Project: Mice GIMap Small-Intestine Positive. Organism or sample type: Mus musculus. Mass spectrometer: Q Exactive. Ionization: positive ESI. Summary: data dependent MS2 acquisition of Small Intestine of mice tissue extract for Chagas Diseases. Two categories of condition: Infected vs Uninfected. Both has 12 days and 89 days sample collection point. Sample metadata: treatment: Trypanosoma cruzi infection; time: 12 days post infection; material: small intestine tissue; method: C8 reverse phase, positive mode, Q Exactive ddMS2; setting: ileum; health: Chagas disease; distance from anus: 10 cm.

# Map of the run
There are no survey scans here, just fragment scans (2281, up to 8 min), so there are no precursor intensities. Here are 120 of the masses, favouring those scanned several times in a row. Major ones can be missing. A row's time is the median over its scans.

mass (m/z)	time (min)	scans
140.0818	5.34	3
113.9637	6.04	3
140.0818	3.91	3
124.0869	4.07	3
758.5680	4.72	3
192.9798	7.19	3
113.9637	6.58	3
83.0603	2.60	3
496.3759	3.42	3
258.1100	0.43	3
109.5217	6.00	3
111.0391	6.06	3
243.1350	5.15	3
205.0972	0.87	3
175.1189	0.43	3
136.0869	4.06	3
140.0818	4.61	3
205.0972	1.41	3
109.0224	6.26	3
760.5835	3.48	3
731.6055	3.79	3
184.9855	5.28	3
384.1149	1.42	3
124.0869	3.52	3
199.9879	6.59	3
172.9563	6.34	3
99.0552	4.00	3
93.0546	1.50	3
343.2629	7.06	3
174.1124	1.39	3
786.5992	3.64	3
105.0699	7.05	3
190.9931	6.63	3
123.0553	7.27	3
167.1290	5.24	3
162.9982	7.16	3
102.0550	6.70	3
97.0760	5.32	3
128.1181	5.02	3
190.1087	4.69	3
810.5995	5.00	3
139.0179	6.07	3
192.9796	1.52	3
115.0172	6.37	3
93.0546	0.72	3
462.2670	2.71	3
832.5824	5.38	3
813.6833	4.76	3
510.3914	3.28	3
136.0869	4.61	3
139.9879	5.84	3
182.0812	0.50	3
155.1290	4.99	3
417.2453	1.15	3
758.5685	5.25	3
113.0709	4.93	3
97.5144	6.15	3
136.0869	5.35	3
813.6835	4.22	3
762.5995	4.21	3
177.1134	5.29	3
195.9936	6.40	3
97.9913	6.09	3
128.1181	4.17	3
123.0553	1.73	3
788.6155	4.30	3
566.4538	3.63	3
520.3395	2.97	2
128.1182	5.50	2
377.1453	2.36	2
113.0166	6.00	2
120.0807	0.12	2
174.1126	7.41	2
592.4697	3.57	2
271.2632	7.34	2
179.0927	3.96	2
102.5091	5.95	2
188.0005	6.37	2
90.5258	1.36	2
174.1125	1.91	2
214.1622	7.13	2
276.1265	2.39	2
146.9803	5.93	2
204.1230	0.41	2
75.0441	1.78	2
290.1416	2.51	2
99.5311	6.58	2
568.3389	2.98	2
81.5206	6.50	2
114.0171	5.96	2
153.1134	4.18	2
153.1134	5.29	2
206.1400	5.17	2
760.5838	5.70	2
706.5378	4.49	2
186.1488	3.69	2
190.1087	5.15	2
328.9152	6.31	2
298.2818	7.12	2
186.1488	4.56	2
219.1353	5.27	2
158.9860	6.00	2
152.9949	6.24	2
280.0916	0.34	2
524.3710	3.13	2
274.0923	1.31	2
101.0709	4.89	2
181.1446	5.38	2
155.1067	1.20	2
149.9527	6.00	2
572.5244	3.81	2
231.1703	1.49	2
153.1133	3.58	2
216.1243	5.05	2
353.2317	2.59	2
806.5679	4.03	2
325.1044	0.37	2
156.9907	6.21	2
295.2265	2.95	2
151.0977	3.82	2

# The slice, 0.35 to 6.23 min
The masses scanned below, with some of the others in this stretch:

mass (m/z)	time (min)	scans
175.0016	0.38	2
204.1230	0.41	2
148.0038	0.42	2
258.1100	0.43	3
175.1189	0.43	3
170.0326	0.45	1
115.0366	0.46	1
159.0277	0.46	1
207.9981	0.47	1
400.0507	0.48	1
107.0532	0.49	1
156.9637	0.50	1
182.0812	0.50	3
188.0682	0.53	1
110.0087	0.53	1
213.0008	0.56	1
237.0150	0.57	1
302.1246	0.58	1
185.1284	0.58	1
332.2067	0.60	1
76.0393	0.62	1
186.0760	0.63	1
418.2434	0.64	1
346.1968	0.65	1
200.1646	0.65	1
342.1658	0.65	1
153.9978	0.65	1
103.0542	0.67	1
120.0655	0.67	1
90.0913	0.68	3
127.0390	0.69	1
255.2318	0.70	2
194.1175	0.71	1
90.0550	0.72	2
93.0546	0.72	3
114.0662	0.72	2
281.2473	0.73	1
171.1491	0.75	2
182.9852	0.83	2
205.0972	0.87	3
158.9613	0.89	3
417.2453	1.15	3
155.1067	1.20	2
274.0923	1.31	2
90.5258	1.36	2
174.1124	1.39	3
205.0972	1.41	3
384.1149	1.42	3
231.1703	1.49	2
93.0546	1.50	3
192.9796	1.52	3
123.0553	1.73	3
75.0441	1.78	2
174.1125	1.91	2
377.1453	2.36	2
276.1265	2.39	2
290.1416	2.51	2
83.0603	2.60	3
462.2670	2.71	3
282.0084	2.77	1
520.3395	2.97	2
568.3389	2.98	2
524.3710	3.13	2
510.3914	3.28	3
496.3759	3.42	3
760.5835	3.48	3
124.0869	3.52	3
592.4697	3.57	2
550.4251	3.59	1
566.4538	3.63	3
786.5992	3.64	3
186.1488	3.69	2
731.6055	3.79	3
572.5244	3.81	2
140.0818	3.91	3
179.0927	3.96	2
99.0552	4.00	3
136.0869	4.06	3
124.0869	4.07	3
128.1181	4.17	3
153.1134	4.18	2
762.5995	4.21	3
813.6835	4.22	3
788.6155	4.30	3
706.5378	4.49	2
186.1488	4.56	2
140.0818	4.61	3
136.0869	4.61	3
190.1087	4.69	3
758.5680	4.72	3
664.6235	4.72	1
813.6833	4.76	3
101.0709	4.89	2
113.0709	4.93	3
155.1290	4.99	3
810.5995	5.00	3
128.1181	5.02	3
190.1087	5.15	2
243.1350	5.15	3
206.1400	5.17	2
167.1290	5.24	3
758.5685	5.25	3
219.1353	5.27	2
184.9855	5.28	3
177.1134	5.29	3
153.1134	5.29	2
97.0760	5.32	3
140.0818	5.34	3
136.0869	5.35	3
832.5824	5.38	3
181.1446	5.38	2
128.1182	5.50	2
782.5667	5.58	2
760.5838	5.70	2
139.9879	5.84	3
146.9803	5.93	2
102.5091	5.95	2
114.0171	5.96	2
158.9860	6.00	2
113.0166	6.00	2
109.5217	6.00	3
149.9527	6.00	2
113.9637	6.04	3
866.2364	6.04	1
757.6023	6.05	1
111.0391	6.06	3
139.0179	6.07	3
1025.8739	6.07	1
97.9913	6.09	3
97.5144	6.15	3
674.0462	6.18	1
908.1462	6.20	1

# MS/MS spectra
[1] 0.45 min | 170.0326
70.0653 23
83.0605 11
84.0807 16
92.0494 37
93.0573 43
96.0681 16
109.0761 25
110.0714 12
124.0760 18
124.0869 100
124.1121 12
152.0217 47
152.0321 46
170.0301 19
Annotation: Best ion formula, uncertain: C4H9KN3O2+. Another ion of the same compound would help confirm this.

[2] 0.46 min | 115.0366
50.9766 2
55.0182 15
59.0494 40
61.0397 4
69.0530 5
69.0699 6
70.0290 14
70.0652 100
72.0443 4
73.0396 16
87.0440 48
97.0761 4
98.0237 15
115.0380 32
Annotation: By mass alone: 73.0396 C2H5N2O+, 70.0290 C3H4NO+, 59.0494 C3H7O+.

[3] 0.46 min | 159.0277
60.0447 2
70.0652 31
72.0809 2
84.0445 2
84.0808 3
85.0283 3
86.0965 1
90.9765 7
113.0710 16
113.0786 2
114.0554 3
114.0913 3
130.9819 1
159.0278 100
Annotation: Best ion formula, uncertain: C5H4N4NaO+. Possibly formed in the source.

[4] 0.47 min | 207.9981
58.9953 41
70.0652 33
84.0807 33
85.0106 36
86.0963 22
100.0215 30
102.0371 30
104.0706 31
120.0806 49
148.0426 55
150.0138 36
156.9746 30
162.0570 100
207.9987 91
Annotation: Best ion formula, uncertain: C5H8KNNaO4+. Another ion of the same compound would help confirm this. Much of the strong signal is not assigned to this ion.

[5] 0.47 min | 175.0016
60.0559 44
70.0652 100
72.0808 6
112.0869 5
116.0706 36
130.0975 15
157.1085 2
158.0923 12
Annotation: Unassigned.

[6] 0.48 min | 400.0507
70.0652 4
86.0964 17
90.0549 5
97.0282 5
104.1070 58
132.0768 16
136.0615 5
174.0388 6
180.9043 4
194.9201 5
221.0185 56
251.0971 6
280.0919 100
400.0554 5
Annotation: By mass alone: 136.0615 C5H6N5+, 104.1070 C5H14NO+, 97.0282 C5H5O2+, 90.0549 C3H8NO2+, 86.0964 C5H12N+.

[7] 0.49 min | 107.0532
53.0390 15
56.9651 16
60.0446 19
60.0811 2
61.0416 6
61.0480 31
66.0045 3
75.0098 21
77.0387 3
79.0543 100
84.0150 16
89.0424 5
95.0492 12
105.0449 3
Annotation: The ion is C3H8NO3+. The selected precursor is its M+1 isotope peak.

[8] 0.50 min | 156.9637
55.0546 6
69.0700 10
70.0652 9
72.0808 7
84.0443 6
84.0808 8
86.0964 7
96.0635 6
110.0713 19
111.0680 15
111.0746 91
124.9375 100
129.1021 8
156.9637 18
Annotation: Neutral losses: CH4O to 124.9375.

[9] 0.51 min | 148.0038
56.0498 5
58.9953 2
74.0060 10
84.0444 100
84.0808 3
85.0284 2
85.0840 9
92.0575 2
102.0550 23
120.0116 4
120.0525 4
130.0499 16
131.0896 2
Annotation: The ion is C2H7NNaO3S+. Another ion of the same compound would help confirm this. Much of the strong signal is not assigned to this ion.

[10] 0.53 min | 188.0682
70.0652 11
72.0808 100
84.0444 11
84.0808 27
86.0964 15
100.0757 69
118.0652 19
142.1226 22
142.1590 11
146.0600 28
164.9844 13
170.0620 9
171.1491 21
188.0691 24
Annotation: Best ion formula, uncertain: C9H11NNaO2+. Another ion of the same compound would help confirm this.

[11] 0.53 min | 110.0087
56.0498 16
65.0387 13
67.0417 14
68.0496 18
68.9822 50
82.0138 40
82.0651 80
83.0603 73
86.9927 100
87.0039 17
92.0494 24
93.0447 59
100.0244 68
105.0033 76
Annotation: Probably not a sample metabolite as such: magnesium adduct ion, MgC3H4NO2+.

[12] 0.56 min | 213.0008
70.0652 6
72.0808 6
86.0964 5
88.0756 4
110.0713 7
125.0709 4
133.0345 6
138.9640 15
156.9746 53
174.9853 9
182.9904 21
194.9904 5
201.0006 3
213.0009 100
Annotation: Neutral losses: CH2O to 182.9904, HPO3 to 133.0345.

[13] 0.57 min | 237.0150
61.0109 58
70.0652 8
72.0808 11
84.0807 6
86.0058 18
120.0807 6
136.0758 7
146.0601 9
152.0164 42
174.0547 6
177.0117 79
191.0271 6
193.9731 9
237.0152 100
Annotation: [M+H]+ of C10H8N2OS2; best candidate, uncertain: 2-(4,5-dihydro-1,3-thiazol-2-yl)-1,3-benzothiazol-6-ol, Oc1ccc2nc(C3=NCCS3)sc2c1.
Assigned peaks: 61.0109 C2H5S+ (C8H4N2OS lost); 86.0058 C3H4NS+ (C7H5NOS lost); 146.0601 C9H8NO+ (CHNS2 lost); 152.0164 C7H6NOS+ (C3H3NS lost); 177.0117 C8H5N2OS+ (C2H4S lost); 191.0271 C9H7N2OS+ (CH2S lost); 237.0152 precursor
Ranked candidates for C10H8N2OS2 [M+H]+: 2-(4,5-dihydro-1,3-thiazol-2-yl)-1,3-benzothiazol-6-ol, Oc1ccc2nc(C3=NCCS3)sc2c1, p=0.51; something else, p=0.49

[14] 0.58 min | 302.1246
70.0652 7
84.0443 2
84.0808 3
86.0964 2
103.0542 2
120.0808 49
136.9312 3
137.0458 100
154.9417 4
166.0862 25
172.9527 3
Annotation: Formula candidates: C14H16N5O3+ 0.87. The first would be C14H15N5O3 as [M+H]+. If C14H16N5O3+: assigned product ions: 166.0862 C9H12NO2+, 137.0458 C5H5N4O+, 120.0808 C8H10N+, 70.0652 C4H8N+.

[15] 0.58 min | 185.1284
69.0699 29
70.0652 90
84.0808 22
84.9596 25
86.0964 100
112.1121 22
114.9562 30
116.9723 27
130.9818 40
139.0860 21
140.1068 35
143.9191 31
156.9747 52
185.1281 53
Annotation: Best ion formula, uncertain: C9H17N2O2+. Likely class: Carboxylic acids and derivatives.
Assigned peaks: 69.0699 C5H9+ (C4H8N2O2 lost); 70.0652 C4H8N+ (C5H9NO2 lost); 84.0808 C5H10N+ (C4H7NO2 lost); 86.0964 C5H12N+ (C4H5NO2 lost); 112.1121 C7H14N+ (C2H3NO2 lost); 139.0860 C7H11N2O+ (C2H6O lost); 140.1068 C8H14NO+ (CH3NO lost); 185.1281 precursor
Ranked candidates for C9H16N2O2 [M+H]+: 3-methyl-6-(2-methylpropyl)piperazine-2,5-dione, CC(C)CC1NC(=O)C(C)NC1=O, p=0.11; 3-[(2S)-Butan-2-yl]-6-methylpiperazine-2,5-dione, CCC(C)C1NC(=O)C(C)NC1=O, p=0.08; something else, p=0.81

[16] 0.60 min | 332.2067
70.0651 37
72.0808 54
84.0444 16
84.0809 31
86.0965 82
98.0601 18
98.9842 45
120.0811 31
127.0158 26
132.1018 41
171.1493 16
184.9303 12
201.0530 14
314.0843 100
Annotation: Ion C16H30NO6+, likely [M+H]+ of C16H29NO6; structure open.
Assigned peaks: 70.0651 C4H8N+; 72.0808 C4H10N+; 84.0444 C4H6NO+; 84.0809 C5H10N+; 86.0965 C5H12N+; 98.0601 C5H8NO+; 120.0811 C8H10N+; 132.1018 C6H14NO2+
Ranked candidates for C16H29NO6 [M+H]+: 3-hydroxyundecanoyl glutamic acid, CCCCCCCCC(O)CC(=O)NC(CCC(=O)O)C(=O)O (in silico), p=0.16; something else, p=0.84

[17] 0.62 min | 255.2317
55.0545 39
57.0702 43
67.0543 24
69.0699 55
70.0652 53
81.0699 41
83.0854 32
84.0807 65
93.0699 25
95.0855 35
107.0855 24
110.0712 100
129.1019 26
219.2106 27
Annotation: Neutral losses: 2 H2O to 219.2106. By mass alone: 95.0855 C7H11+, 83.0854 C6H11+, 81.0699 C6H9+, 69.0699 C5H9+, 67.0543 C5H7+, 57.0702 C4H9+, 55.0545 C4H7+.

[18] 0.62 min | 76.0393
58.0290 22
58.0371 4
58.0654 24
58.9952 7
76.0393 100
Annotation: Ion C2H6NO2+, likely [M+H]+ of C2H5NO2; structure open.

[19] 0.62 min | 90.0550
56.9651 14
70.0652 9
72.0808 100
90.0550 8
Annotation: The ion is C3H8NO2+. Much of the strong signal is not assigned to this ion.

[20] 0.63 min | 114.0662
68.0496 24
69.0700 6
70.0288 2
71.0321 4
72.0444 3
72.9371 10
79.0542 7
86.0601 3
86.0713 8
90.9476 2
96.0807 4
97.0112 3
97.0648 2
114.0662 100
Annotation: The ion is C4H8N3O+.

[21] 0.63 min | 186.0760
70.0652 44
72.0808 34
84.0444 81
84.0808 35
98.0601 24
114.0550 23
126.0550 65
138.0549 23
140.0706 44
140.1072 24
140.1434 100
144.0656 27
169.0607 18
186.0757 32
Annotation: The ion is C8H12NO4+.
Assigned peaks: 70.0652 C4H8N+ (C4H4O4 lost); 72.0808 C4H10N+ (C4H2O4 lost); 84.0444 C4H6NO+ (C4H6O3 lost); 84.0808 C5H10N+ (C3H2O4 lost); 98.0601 C5H8NO+ (C3H4O3 lost); 114.0550 C5H8NO2+ (C3H4O2 lost); 126.0550 C6H8NO2+ (C2H4O2 lost); 138.0549 C7H8NO2+ (CH4O2 lost); 140.0706 C7H10NO2+ (CH2O2 lost); 144.0656 C6H10NO3+ (C2H2O lost); 186.0757 precursor
Ranked candidates: CC(=O)NC1C2OCC(O2)C(O)C1O as [M+H-H2O]+, p=0.08; N-Acetyl-D-Mannosamine, CC(=O)NC(C=O)C(O)C(O)C(O)CO as [M+H-2H2O]+, p=0.03; something else, p=0.89

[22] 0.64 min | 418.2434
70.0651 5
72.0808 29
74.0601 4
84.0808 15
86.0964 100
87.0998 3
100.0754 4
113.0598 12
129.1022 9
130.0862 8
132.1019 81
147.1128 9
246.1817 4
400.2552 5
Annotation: Best ion formula, uncertain: C20H36NO8+.
Assigned peaks: 70.0651 C4H8N+; 72.0808 C4H10N+; 84.0808 C5H10N+; 86.0964 C5H12N+; 100.0754 C5H10NO+; 113.0598 C6H9O2+; 130.0862 C6H12NO2+; 132.1019 C6H14NO2+

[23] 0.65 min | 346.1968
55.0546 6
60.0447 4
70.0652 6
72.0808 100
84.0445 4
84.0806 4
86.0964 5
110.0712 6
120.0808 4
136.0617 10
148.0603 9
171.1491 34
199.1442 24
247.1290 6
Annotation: Tentatively Val-Val-Glu, CC(C)C(N)C(=O)NC(C(=O)NC(CCC(=O)O)C(=O)O)C(C)C or a related isomer (C15H27N3O6, [M+H]+). Likely class: Polypeptides.
Assigned peaks: 55.0546 C4H7+; 60.0447 C2H6NO+; 70.0652 C4H8N+; 72.0808 C4H10N+; 84.0445 C4H6NO+; 86.0964 C5H12N+; 110.0712 C5H8N3+; 148.0603 C5H10NO4+ (C10H18N2O2 lost); 171.1491 C9H19N2O+ (C6H9NO5 lost); 199.1442 C10H19N2O2+ (C5H9NO4 lost); 247.1290 C10H19N2O5+ (C5H9NO lost)

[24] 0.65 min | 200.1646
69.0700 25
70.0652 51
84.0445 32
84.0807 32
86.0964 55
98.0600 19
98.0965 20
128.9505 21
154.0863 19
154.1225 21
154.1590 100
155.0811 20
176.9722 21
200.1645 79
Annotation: Best ion formula, uncertain: C11H22NO2+.
Assigned peaks: 69.0700 C5H9+ (C6H13NO2 lost); 70.0652 C4H8N+ (C7H14O2 lost); 84.0445 C4H6NO+ (C7H16O lost); 84.0807 C5H10N+ (C6H12O2 lost); 86.0964 C5H12N+ (C6H10O2 lost); 98.0600 C5H8NO+ (C6H14O lost); 98.0965 C6H12N+ (C5H10O2 lost); 154.1225 C9H16NO+ (C2H6O lost); 154.1590 C10H20N+ (CH2O2 lost); 200.1645 precursor

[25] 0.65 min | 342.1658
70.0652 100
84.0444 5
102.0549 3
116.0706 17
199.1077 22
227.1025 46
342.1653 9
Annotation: [M+H]+ of C15H23N3O6; probably Pro-Glu-Pro, O=C(O)CCC(NC(=O)C1CCCN1)C(=O)N1CCCC1C(=O)O or a near isomer.
Assigned peaks: 70.0652 C4H8N+; 84.0444 C4H6NO+; 116.0706 C5H10NO2+; 199.1077 C9H15N2O3+ (C6H9NO3 lost); 227.1025 C10H15N2O4+ (C5H9NO2 lost); 342.1653 precursor

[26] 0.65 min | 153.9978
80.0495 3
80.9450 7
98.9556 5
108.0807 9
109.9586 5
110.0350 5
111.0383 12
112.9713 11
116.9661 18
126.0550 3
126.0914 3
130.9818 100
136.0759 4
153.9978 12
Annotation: Reads as inorganic or metal-containing ion.

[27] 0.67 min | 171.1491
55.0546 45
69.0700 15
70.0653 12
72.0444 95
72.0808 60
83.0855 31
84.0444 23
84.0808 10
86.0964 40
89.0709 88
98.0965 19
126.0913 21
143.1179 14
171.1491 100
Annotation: Ion C9H19N2O+, likely [M+H]+ of C9H18N2O; structure open.
Assigned peaks: 55.0546 C4H7+ (C5H12N2O lost); 69.0700 C5H9+ (C4H10N2O lost); 70.0653 C4H8N+ (C5H11NO lost); 72.0444 C3H6NO+ (C6H13N lost); 72.0808 C4H10N+ (C5H9NO lost); 83.0855 C6H11+ (C3H8N2O lost); 84.0444 C4H6NO+ (C5H13N lost); 84.0808 C5H10N+ (C4H9NO lost); 86.0964 C5H12N+ (C4H7NO lost); 89.0709 C3H9N2O+ (C6H10 lost); 98.0965 C6H12N+ (C3H7NO lost); 126.0913 C7H12NO+ (C2H7N lost); 143.1179 C7H15N2O+ (C2H4 lost); 171.1491 precursor
Ranked candidates for C9H18N2O [M+H]+: 3-Cyclohexyl-1,1-dimethylurea, CN(C)C(=O)NC1CCCCC1, p=0.15; [(E)-hex-2-enyl] N,N-dimethylcarbamimidate, CCCC=CCOC(=N)N(C)C, p=0.04; something else, p=0.81

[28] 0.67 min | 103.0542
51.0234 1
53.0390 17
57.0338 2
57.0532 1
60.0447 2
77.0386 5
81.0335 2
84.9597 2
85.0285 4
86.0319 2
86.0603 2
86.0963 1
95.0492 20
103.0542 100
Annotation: The ion is C8H7+. This scan alone may not settle the call.

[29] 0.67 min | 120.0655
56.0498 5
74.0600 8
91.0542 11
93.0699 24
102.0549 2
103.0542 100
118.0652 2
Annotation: The ion is C4H10NO3+.

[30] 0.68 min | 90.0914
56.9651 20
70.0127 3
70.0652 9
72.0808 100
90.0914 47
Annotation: Tentatively Dimethylethanolamine, CN(C)CCO or a related isomer (C4H11NO, [M+H]+). Likely class: Organonitrogen compounds.
Assigned peaks: 72.0808 C4H10N+ (H2O lost); 90.0914 precursor
Ranked candidates for C4H11NO [M+H]+: Dimethylethanolamine, CN(C)CCO, p=0.49; something else, p=0.51

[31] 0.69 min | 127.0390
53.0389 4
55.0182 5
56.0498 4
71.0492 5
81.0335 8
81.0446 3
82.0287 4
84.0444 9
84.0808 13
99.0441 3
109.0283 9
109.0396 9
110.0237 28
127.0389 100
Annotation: Neutral losses: H2O to 109.0283, CO to 99.0441, CH2O2 to 81.0335, C2H2O3 to 53.0389. By mass alone: 109.0283 C6H5O2+, 99.0441 C5H7O2+, 82.0287 C4H4NO+, 81.0446 C4H5N2+, 81.0335 C5H5O+, 71.0492 C4H7O+, 55.0182 C3H3O+, 53.0389 C4H5+.

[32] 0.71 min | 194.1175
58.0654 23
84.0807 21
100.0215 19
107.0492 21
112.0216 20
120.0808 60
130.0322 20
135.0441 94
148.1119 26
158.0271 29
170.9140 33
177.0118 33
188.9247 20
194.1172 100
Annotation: Ion C11H16NO2+, likely [M+H]+ of C11H15NO2; structure open.
Assigned peaks: 58.0654 C3H8N+ (C8H8O2 lost); 84.0807 C5H10N+ (C6H6O2 lost); 107.0492 C7H7O+ (C4H9NO lost); 120.0808 C8H10N+ (C3H6O2 lost); 135.0441 C8H7O2+ (C3H9N lost); 148.1119 C10H14N+ (CH2O2 lost); 194.1172 precursor

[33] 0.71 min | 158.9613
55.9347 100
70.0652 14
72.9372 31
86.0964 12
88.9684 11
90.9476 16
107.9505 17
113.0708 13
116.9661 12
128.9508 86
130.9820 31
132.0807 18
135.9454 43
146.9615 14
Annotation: Reads as salt cluster ion.

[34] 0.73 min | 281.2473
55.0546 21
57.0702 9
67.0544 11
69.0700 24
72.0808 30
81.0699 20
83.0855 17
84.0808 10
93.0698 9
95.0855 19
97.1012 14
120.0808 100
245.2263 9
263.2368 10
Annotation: Neutral losses: H2O to 263.2368. By mass alone: 97.1012 C7H13+, 95.0855 C7H11+, 93.0698 C7H9+, 83.0855 C6H11+, 81.0699 C6H9+, 72.0808 C4H10N+, 69.0700 C5H9+, 67.0544 C5H7+, 57.0702 C4H9+, 55.0546 C4H7+.

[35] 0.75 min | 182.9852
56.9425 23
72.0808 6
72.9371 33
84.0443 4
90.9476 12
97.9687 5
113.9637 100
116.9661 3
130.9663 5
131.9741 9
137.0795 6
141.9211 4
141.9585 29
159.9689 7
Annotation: Reads as inorganic or metal-containing ion.

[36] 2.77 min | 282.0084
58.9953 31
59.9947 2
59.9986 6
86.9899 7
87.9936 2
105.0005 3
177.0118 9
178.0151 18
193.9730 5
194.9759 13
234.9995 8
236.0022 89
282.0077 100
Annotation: Probably not a sample metabolite as such: iron adduct ion, FeC13H10N2O2+.

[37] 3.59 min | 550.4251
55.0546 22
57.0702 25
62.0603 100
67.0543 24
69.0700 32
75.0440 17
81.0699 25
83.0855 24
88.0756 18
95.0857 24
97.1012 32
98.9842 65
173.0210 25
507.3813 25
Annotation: A weak lead: LPE O-24:1, C29H60NO6P, [M+H]+.
Assigned peaks: 55.0546 C4H7+; 57.0702 C4H9+; 62.0603 C2H8NO+; 67.0543 C5H7+; 69.0700 C5H9+; 75.0440 C3H7O2+; 81.0699 C6H9+; 83.0855 C6H11+; 88.0756 C4H10NO+; 95.0857 C7H11+; 97.1012 C7H13+; 98.9842 H4O4P+; 173.0210 C3H10O6P+; 507.3813 C27H56O6P+ (C2H5N lost)

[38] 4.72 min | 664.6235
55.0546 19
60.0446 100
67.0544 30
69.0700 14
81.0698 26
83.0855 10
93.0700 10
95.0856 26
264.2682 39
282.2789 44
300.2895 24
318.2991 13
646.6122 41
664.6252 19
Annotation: Probably Cer 42:2;O3, C42H81NO4, as [M+H]+.
Assigned peaks: 55.0546 C4H7+; 60.0446 C2H6NO+; 67.0544 C5H7+; 69.0700 C5H9+; 81.0698 C6H9+; 83.0855 C6H11+; 93.0700 C7H9+; 95.0856 C7H11+; 264.2682 C18H34N+; 282.2789 C18H36NO+; 300.2895 C18H38NO2+; 318.2991 C18H40NO3+; 646.6122 C42H80NO3+ (H2O lost); 664.6252 precursor

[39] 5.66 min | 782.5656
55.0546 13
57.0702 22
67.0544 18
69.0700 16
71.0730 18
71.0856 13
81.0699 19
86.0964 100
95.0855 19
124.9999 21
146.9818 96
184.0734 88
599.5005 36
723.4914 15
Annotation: Ion C42H82NNaO8P+, likely [M+Na]+ of C42H82NO8P; structure open. Likely class: Glycerophospholipids.
Assigned peaks: 55.0546 C4H7+; 57.0702 C4H9+; 67.0544 C5H7+; 69.0700 C5H9+; 71.0856 C5H11+; 81.0699 C6H9+; 86.0964 C5H12N+; 95.0855 C7H11+; 146.9818 C2H5NaO4P+; 599.5005 C37H68NaO4+ (C5H14NO4P lost); 723.4914 C39H73NaO8P+ (C3H9N lost)

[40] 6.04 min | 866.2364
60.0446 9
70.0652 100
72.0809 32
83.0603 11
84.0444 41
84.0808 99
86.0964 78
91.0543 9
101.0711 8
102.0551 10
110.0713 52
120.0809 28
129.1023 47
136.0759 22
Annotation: By mass alone: 136.0759 C8H10NO+, 129.1023 C6H13N2O+, 120.0809 C8H10N+, 110.0713 C5H8N3+, 102.0551 C4H8NO2+, 101.0711 C4H9N2O+, 91.0543 C7H7+, 86.0964 C5H12N+, 84.0808 C5H10N+, 84.0444 C4H6NO+, 83.0603 C4H7N2+, 72.0809 C4H10N+, 70.0652 C4H8N+, 60.0446 C2H6NO+.

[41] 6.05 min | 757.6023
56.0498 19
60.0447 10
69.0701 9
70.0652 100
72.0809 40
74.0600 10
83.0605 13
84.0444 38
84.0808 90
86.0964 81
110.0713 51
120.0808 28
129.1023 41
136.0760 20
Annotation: By mass alone: 136.0760 C8H10NO+, 129.1023 C6H13N2O+, 120.0808 C8H10N+, 110.0713 C5H8N3+, 86.0964 C5H12N+, 84.0808 C5H10N+, 84.0444 C4H6NO+, 83.0605 C4H7N2+, 74.0600 C3H8NO+, 72.0809 C4H10N+, 70.0652 C4H8N+, 69.0701 C5H9+, 60.0447 C2H6NO+, 56.0498 C3H6N+.

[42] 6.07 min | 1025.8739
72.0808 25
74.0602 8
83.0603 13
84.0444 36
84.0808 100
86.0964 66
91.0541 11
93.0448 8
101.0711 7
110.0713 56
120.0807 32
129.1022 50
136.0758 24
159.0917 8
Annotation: By mass alone: 159.0917 C10H11N2+, 136.0758 C8H10NO+, 129.1022 C6H13N2O+, 120.0807 C8H10N+, 110.0713 C5H8N3+, 101.0711 C4H9N2O+, 93.0448 C5H5N2+, 91.0541 C7H7+, 86.0964 C5H12N+, 84.0808 C5H10N+, 84.0444 C4H6NO+, 83.0603 C4H7N2+, 74.0602 C3H8NO+, 72.0808 C4H10N+.

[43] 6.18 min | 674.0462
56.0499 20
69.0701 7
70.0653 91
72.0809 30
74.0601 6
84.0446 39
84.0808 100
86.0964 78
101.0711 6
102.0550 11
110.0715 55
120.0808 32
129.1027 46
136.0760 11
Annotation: By mass alone: 136.0760 C8H10NO+, 129.1027 C6H13N2O+, 120.0808 C8H10N+, 110.0715 C5H8N3+, 102.0550 C4H8NO2+, 101.0711 C4H9N2O+, 86.0964 C5H12N+, 84.0808 C5H10N+, 84.0446 C4H6NO+, 74.0601 C3H8NO+, 72.0809 C4H10N+, 70.0653 C4H8N+, 69.0701 C5H9+, 56.0499 C3H6N+.

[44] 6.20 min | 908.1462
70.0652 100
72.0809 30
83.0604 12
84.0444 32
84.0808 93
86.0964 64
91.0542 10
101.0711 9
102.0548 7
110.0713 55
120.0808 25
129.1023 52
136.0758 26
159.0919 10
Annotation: By mass alone: 159.0919 C10H11N2+, 136.0758 C8H10NO+, 129.1023 C6H13N2O+, 120.0808 C8H10N+, 110.0713 C5H8N3+, 102.0548 C4H8NO2+, 101.0711 C4H9N2O+, 91.0542 C7H7+, 86.0964 C5H12N+, 84.0808 C5H10N+, 84.0444 C4H6NO+, 83.0604 C4H7N2+, 72.0809 C4H10N+, 70.0652 C4H8N+.

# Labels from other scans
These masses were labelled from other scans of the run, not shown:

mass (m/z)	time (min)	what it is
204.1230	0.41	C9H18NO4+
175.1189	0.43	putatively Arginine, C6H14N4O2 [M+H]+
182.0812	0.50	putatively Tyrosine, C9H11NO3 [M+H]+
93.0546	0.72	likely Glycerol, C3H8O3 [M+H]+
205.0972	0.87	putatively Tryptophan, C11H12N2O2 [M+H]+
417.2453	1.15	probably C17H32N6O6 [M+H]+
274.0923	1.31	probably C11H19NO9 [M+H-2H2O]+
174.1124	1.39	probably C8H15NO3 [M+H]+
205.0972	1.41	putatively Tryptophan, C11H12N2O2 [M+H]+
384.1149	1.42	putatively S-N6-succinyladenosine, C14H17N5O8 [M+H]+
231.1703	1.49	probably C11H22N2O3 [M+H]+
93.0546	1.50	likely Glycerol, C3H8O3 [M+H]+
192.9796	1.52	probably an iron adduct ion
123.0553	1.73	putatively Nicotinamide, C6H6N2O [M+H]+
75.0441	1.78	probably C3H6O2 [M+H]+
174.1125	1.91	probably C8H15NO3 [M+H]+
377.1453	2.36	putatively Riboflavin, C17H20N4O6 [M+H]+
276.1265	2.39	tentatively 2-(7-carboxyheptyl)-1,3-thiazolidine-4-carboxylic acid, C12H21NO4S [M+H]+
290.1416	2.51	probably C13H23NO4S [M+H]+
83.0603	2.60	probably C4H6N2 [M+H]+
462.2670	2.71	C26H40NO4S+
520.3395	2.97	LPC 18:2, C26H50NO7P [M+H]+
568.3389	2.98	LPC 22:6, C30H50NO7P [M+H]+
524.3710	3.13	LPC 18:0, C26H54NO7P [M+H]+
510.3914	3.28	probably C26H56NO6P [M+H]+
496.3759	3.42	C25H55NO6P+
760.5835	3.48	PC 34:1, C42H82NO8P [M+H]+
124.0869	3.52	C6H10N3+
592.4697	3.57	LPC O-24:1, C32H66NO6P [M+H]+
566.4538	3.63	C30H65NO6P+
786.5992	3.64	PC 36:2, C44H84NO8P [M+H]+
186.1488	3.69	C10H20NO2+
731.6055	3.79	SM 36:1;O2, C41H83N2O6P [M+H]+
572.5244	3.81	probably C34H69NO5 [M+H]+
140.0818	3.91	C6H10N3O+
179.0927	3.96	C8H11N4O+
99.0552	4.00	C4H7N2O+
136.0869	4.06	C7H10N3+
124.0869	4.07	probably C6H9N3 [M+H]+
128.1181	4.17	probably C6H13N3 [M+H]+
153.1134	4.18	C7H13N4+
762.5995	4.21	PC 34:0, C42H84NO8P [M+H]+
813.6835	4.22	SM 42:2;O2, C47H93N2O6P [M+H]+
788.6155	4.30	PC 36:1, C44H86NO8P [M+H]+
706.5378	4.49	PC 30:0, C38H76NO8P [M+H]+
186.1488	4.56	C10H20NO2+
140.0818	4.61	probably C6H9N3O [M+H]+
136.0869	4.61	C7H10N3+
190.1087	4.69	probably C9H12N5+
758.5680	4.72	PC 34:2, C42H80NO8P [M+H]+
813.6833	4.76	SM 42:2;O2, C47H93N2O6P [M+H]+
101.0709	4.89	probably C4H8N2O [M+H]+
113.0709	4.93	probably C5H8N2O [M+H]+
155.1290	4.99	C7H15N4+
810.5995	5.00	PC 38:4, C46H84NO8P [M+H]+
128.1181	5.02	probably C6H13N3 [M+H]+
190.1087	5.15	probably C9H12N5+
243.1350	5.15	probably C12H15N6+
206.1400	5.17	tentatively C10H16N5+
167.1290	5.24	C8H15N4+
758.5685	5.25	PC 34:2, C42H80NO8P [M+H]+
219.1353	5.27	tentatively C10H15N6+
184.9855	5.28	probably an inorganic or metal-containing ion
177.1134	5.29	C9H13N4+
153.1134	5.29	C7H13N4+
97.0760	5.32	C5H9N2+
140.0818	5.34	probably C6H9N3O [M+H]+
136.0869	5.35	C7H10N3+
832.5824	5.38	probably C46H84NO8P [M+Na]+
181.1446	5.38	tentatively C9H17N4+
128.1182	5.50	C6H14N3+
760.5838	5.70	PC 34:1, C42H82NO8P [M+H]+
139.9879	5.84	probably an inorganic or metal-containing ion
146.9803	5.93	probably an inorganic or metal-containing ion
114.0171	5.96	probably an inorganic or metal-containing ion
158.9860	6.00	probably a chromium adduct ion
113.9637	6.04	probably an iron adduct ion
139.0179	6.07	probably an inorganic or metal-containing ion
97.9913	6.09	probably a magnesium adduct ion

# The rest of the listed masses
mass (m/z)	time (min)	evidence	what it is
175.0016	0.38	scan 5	unlabelled
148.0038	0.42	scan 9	probably C2H7NNaO3S+ (the spectrum may be mixed)
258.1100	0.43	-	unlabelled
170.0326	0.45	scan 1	tentatively C4H9KN3O2+
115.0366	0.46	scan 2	unlabelled
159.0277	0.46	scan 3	tentatively C5H4N4NaO+
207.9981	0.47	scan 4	tentatively C5H8KNNaO4+ (the spectrum may be mixed)
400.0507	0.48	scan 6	unlabelled
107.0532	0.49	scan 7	perhaps an isotope peak of C3H8NO3+
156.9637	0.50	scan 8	unlabelled
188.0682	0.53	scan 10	tentatively C9H11NNaO2+
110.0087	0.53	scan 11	probably a magnesium adduct ion
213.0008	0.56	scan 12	unlabelled
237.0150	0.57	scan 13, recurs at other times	tentatively 2-(4,5-dihydro-1,3-thiazol-2-yl)-1,3-benzothiazol-6-ol, C10H8N2OS2 [M+H]+ (perhaps background, or a peak's tail)
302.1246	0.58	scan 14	unlabelled
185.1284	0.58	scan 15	tentatively C9H17N2O2+
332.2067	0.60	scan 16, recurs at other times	probably C16H29NO6 [M+H]+ (perhaps background, or a peak's tail)
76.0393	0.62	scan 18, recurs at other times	probably C2H5NO2 [M+H]+ (perhaps background, or a peak's tail)
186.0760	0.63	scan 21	C8H12NO4+
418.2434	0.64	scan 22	tentatively C20H36NO8+
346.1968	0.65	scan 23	tentatively Val-Val-Glu or an isomer, C15H27N3O6 [M+H]+
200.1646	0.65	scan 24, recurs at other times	tentatively C11H22NO2+ (perhaps background, or a peak's tail)
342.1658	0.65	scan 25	likely Pro-Glu-Pro or an isomer, C15H23N3O6 [M+H]+
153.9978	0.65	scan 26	probably an inorganic or metal-containing ion
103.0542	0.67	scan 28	probably C8H7+
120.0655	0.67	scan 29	probably C4H10NO3+
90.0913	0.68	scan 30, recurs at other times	tentatively Dimethylethanolamine or an isomer, C4H11NO [M+H]+ (perhaps background, or a peak's tail)
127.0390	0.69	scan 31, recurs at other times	unlabelled (perhaps background, or a peak's tail)
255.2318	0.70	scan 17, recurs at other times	unlabelled (perhaps background, or a peak's tail)
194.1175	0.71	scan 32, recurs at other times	probably C11H15NO2 [M+H]+ (perhaps background, or a peak's tail)
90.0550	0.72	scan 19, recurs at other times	probably C3H8NO2+ (the spectrum may be mixed) (perhaps background, or a peak's tail)
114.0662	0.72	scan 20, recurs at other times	probably C4H8N3O+ (perhaps background, or a peak's tail)
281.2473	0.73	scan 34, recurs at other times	unlabelled (perhaps background, or a peak's tail)
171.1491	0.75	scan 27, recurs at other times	probably C9H18N2O [M+H]+ (perhaps background, or a peak's tail)
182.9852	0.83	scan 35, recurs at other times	probably an inorganic or metal-containing ion (perhaps background, or a peak's tail)
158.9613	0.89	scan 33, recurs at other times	probably a salt cluster ion (perhaps background, or a peak's tail)
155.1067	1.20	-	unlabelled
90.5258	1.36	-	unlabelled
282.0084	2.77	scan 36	probably an iron adduct ion
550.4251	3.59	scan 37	tentatively LPE O-24:1, C29H60NO6P [M+H]+
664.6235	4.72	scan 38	likely Cer 42:2;O3, C42H81NO4 [M+H]+
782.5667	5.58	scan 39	probably C42H82NO8P [M+Na]+
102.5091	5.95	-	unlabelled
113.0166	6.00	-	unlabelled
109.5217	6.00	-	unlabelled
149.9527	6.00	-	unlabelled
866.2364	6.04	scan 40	unlabelled
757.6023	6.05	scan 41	unlabelled
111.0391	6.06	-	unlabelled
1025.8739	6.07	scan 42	unlabelled
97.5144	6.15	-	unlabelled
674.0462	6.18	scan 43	unlabelled
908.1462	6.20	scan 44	unlabelled